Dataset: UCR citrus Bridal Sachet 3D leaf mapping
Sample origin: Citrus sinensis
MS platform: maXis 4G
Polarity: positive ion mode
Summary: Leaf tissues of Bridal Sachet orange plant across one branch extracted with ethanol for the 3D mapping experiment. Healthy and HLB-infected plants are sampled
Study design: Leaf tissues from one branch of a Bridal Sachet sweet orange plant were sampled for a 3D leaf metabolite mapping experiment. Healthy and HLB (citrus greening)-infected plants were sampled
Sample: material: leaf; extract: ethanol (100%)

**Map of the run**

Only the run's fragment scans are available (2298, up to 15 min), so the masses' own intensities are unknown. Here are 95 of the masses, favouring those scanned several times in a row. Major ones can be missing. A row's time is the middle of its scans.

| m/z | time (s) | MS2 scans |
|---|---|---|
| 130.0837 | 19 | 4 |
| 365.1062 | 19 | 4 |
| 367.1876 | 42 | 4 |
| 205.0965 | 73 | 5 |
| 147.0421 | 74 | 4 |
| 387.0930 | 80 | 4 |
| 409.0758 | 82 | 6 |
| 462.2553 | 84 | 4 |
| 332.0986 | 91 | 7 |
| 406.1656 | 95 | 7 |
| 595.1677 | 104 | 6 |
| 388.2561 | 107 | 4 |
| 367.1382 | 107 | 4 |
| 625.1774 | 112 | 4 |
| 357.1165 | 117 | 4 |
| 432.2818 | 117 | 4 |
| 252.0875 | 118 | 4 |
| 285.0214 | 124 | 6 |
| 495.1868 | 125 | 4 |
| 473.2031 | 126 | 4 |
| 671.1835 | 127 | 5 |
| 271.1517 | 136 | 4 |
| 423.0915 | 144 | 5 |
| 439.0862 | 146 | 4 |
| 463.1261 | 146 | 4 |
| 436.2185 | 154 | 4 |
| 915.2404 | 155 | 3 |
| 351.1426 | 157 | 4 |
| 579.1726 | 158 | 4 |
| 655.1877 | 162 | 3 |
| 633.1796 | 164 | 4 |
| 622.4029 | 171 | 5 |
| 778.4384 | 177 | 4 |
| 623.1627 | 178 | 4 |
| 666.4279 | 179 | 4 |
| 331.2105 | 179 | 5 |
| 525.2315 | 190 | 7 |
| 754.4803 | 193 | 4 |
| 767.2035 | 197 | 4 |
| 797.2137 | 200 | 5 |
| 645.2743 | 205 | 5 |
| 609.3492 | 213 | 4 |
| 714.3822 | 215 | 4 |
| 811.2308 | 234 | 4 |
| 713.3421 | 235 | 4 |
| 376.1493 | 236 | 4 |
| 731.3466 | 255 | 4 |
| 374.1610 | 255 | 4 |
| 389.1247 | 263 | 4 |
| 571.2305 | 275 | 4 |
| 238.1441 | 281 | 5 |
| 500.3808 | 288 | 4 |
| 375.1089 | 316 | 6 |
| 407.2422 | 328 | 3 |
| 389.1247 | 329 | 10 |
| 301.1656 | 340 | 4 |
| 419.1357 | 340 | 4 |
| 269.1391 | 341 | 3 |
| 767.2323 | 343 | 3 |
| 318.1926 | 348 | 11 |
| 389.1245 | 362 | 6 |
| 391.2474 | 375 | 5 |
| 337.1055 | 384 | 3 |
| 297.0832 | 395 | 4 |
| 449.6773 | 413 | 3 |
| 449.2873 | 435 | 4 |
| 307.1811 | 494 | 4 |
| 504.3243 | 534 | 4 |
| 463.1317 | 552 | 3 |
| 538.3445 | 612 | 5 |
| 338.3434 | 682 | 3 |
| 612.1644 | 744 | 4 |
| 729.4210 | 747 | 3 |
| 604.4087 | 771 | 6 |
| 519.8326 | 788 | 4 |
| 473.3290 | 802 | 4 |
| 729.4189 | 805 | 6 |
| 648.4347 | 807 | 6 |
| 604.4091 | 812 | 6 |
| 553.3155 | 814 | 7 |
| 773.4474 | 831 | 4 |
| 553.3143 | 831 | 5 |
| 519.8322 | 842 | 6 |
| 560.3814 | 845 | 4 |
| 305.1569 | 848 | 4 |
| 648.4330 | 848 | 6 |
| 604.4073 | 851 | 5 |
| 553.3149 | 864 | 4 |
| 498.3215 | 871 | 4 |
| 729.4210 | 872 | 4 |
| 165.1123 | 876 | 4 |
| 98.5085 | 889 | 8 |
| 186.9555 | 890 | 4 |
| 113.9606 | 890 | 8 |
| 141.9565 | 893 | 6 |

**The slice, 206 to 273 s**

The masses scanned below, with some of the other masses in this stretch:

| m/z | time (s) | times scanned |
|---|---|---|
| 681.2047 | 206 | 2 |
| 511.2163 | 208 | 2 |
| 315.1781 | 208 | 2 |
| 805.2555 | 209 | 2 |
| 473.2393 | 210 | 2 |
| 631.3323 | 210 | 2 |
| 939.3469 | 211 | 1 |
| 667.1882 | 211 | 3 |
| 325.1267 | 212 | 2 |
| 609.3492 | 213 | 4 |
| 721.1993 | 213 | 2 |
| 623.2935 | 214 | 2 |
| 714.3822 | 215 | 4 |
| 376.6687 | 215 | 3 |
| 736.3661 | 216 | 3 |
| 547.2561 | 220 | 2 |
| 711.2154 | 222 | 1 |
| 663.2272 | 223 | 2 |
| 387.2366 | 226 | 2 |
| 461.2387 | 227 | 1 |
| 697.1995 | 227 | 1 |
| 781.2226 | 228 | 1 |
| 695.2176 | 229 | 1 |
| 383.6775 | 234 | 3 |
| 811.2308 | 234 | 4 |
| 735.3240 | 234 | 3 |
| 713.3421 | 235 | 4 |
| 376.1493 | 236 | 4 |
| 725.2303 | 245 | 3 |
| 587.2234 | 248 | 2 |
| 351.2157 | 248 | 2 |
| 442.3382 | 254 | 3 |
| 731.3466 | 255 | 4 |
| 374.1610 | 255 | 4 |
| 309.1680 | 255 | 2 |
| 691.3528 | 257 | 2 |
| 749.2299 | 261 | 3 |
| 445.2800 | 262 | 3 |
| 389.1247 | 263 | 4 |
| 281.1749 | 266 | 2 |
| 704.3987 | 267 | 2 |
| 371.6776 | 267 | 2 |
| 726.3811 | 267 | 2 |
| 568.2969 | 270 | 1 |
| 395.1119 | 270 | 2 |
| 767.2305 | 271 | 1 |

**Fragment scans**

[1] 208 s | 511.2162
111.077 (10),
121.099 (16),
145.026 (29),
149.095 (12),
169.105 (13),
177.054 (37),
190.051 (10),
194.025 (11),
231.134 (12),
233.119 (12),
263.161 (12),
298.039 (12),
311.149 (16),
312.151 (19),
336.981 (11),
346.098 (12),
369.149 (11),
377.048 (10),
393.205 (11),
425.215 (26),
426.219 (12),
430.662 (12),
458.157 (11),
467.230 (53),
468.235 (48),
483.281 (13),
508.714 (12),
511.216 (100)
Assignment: Neutral losses: C3H2O3 to 425.215. Tentative composition C23H36NaO11+. This scan alone may not settle the call.

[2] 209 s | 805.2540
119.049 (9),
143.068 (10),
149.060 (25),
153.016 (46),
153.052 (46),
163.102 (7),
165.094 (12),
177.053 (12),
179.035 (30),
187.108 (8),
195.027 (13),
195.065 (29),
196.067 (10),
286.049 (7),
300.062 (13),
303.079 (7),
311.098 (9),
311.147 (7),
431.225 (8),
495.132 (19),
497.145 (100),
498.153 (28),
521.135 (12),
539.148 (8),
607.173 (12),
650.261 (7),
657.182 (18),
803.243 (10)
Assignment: Tentative composition C38H45O19+. Estimated probability 0.51.

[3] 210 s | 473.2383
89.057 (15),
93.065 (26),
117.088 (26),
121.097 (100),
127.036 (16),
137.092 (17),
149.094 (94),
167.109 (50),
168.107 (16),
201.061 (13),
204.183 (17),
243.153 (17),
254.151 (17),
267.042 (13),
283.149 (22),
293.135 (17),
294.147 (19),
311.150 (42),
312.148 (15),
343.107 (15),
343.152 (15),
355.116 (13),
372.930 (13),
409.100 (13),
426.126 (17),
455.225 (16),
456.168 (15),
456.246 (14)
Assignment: Neutral losses: H2O to 455.225. Tentative composition C23H37O10+. This scan alone may not settle the call. Much of the strong signal is not assigned to this ion.

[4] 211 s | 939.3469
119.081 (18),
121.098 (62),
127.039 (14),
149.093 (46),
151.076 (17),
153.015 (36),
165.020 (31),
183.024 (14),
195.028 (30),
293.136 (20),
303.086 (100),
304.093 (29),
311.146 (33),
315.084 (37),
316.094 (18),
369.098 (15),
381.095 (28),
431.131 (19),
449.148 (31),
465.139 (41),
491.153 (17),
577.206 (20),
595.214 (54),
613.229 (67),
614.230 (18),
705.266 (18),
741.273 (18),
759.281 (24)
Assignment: Neutral losses: C6H12O6 to 759.281. C44H59O22+; most likely C44H58O22 as [M+H]+. No structure assigned. This scan alone may not settle the call. Estimated probability 0.74.

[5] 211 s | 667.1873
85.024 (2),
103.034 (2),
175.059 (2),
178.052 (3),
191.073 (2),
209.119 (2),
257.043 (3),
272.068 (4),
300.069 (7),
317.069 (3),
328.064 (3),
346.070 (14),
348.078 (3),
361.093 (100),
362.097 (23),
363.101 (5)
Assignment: Tentative composition C30H35O17+. This scan alone may not settle the call. Estimated probability 0.90.

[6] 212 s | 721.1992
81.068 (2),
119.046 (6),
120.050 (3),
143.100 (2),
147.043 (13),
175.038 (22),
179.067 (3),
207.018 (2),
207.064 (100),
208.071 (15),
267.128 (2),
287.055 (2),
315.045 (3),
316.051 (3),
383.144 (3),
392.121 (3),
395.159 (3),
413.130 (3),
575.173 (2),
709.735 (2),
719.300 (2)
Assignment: Peaks explained: 207.064 C11H11O4+, 175.038 C10H7O3+, 147.043 C9H7O2+. Tentative composition C33H37O18+. Estimated probability 0.67.

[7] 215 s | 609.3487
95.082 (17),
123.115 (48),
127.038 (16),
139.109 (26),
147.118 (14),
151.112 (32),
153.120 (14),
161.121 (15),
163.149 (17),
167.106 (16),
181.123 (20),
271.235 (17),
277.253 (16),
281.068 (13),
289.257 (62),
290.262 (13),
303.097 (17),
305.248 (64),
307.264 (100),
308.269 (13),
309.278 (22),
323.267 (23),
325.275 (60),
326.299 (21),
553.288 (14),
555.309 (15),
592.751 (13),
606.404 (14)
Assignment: Neutral losses: C4H8 to 553.288. By mass alone: 163.149 C12H19+.

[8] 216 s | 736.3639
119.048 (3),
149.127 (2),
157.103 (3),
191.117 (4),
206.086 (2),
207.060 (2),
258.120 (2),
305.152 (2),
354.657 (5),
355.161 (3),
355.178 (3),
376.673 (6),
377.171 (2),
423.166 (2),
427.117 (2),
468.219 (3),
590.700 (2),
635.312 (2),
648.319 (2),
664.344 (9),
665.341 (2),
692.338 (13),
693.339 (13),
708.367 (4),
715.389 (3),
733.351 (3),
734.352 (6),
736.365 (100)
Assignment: Neutral losses: CO to 708.367. C35H51N7NaO9+; most likely C35H51N7O9 as [M+Na]+. No structure assigned. Estimated probability 0.92. Class: Carboxylic acids and derivatives. Another ion of the same compound would help confirm this.

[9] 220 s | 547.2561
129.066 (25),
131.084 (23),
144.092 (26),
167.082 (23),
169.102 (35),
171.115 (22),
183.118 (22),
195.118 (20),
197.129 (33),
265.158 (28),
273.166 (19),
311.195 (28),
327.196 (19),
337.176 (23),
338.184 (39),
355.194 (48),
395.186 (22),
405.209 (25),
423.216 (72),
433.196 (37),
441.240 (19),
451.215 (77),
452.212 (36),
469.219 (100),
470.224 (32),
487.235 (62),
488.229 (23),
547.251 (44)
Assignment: Neutral losses: C2H4O2 to 487.235. Tentative composition C29H39O10+. This scan alone may not settle the call. Estimated probability 0.88.

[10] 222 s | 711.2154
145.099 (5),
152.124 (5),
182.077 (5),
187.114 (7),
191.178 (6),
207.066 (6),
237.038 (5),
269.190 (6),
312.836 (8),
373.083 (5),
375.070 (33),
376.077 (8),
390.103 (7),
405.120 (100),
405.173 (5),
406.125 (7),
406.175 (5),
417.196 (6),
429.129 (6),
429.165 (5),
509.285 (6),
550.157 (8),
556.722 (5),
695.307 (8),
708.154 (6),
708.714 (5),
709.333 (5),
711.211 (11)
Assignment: C32H39O18+; most likely C32H38O18 as [M+H]+. No structure assigned. This scan alone may not settle the call. Estimated probability 0.80.

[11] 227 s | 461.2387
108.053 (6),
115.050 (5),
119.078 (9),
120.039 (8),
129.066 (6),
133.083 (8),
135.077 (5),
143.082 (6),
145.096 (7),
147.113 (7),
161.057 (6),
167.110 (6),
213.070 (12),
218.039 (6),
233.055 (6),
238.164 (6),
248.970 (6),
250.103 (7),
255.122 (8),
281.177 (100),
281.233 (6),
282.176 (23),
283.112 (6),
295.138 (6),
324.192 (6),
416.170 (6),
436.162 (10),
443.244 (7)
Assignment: Neutral losses: C6H12O6 to 281.177. By mass alone: 145.096 C6H13N2O2+.

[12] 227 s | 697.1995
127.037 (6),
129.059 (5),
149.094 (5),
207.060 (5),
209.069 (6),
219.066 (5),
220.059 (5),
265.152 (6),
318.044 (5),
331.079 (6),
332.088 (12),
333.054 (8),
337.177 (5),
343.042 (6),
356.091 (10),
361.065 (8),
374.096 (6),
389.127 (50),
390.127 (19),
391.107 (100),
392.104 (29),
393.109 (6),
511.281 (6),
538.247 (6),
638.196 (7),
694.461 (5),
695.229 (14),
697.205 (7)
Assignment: Tentative composition C31H37O18+. Estimated probability 0.59.
Possible structures for C31H36O18 [M+H]+ (probability): COc1cc(-c2oc3c(OC)c(O)c(OC)c(OC)c3c(=O)c2OC2OC(COC(=O)CC(C)(O)CC(=O)O)C(O)C(O)C2O)ccc1O (21%) | not listed (79%)

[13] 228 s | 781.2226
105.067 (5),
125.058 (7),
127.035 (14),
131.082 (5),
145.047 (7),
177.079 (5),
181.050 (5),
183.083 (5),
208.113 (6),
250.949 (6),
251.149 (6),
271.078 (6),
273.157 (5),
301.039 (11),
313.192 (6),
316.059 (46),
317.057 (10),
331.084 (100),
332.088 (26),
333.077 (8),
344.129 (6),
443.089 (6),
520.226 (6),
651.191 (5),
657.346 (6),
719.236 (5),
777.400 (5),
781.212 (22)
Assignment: Tentative composition C35H41O20+. This scan alone may not settle the call. Estimated probability 0.80.

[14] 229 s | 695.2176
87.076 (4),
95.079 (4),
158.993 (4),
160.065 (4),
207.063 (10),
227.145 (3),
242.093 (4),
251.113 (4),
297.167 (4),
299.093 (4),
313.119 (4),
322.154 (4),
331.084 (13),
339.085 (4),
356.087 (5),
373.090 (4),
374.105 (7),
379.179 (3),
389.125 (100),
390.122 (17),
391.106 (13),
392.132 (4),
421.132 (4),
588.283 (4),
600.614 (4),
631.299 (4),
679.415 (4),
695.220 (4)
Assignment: Tentative composition C32H39O17+. This scan alone may not settle the call. Estimated probability 0.82.

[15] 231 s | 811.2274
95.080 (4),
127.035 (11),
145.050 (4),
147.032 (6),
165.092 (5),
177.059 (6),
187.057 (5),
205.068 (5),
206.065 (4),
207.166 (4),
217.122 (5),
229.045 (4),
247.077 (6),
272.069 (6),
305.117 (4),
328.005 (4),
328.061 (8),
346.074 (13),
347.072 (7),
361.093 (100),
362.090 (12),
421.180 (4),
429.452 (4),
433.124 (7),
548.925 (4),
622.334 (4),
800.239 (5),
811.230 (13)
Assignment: Tentative composition C36H43O21+. This scan alone may not settle the call. Estimated probability 0.79.

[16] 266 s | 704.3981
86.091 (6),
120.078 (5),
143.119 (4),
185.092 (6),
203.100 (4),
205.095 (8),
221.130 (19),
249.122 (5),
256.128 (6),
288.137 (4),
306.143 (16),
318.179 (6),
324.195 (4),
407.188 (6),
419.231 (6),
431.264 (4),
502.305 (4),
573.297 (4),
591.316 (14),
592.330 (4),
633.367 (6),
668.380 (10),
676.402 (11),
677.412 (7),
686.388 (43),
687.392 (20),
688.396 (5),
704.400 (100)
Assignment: Neutral losses: H2O to 686.388, CO to 676.402, 2 H2O to 668.380. Fragment formulas: 686.388 C34H52N7O8+, 676.402 C33H54N7O8+, 221.130 C17H17+. C34H54N7O9+; most likely C34H53N7O9 as [M+H]+. No structure assigned. Estimated probability 0.86. Class: Carboxylic acids and derivatives.

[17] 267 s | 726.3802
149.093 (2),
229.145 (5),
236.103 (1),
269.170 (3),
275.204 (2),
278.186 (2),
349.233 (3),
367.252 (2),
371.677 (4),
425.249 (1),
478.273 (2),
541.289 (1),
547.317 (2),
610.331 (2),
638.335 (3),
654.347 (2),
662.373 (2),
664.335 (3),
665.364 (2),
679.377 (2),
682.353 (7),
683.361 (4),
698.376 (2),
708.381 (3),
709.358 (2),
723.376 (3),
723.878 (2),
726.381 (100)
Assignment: Appears at about the same time as scan 16, and the two masses fit one molecule, C34H53N7O9, as [M+H]+ there and [M+Na]+ here. So this ion is probably C34H53N7NaO9+.

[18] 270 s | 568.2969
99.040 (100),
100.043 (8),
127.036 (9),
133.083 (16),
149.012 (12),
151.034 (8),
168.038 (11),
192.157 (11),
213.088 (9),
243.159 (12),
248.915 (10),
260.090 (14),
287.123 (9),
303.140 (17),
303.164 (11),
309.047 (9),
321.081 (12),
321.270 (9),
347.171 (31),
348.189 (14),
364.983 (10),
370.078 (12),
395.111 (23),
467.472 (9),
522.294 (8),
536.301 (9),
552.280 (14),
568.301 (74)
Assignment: Ranked ion formulas (unconfirmed): C29H43N3NaO7+, score 0.11.

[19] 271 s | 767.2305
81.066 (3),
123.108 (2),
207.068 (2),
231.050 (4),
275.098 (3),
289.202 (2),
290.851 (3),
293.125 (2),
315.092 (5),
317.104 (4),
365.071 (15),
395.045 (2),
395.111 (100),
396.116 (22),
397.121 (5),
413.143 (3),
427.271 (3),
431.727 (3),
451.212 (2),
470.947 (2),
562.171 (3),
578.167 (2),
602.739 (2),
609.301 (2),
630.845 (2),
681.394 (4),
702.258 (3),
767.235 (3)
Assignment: Ion formula C40H40NaO14+; adduct and structure open. This scan alone may not settle the call. Estimated probability 0.91.

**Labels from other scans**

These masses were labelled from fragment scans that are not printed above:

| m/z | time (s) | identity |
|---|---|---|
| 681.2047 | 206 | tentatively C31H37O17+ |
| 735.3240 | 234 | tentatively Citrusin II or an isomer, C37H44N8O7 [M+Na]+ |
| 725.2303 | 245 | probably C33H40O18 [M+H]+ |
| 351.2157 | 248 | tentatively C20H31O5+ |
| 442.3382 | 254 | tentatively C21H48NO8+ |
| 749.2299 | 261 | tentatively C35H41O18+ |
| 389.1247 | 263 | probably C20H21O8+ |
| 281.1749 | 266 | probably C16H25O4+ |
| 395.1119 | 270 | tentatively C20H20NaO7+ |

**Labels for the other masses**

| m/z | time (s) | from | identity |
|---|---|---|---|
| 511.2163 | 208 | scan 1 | tentatively C23H36NaO11+ |
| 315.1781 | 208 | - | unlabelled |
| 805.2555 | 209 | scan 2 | tentatively C38H45O19+ |
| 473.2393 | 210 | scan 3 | tentatively C23H37O10+ (the spectrum may be mixed) |
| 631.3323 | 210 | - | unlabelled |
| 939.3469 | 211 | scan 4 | probably C44H58O22 [M+H]+ |
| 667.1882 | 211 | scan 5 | tentatively C30H35O17+ |
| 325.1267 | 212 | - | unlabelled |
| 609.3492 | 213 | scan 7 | unlabelled |
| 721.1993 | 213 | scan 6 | tentatively C33H37O18+ |
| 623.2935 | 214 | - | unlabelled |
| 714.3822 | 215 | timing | probably [M+H]+ of the molecule that gives 736.3661 (C35H51N7O9) |
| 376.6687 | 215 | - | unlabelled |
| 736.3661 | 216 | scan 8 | probably C35H51N7O9 [M+Na]+ |
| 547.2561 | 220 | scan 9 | tentatively C29H39O10+ |
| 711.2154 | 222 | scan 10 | probably C32H38O18 [M+H]+ |
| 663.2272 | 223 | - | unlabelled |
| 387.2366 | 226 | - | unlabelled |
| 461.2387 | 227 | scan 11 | unlabelled |
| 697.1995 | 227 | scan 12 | tentatively C31H37O18+ |
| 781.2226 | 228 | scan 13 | tentatively C35H41O20+ |
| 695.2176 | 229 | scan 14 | tentatively C32H39O17+ |
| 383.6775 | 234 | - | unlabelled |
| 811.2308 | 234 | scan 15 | tentatively C36H43O21+ |
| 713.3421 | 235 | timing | probably [M+H]+ of the molecule that gives 735.3240 (tentatively Citrusin II or an isomer) |
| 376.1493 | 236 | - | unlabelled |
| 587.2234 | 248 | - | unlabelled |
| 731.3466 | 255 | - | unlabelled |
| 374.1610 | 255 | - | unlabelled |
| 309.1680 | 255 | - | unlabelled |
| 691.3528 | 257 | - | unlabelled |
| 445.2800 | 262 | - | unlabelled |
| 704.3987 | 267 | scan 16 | probably C34H53N7O9 [M+H]+ |
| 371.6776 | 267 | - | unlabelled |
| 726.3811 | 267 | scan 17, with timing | probably [M+Na]+ of the molecule that gives 704.3987 (C34H53N7O9) |
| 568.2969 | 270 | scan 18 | unlabelled |
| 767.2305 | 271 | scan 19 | probably C40H40NaO14+ |

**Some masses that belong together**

- At 216 s, 2 masses probably come from one molecule, C35H51N7O9: 736.3661 [M+Na]+ and 714.3822 [M+H]+.
- At 234 s, 2 masses probably come from one molecule, tentatively Citrusin II or an isomer (C37H44N8O7): 735.3240 [M+Na]+ and 713.3421 [M+H]+.
- At 267 s, 2 masses probably come from one molecule, C34H53N7O9: 704.3987 [M+H]+ and 726.3811 [M+Na]+.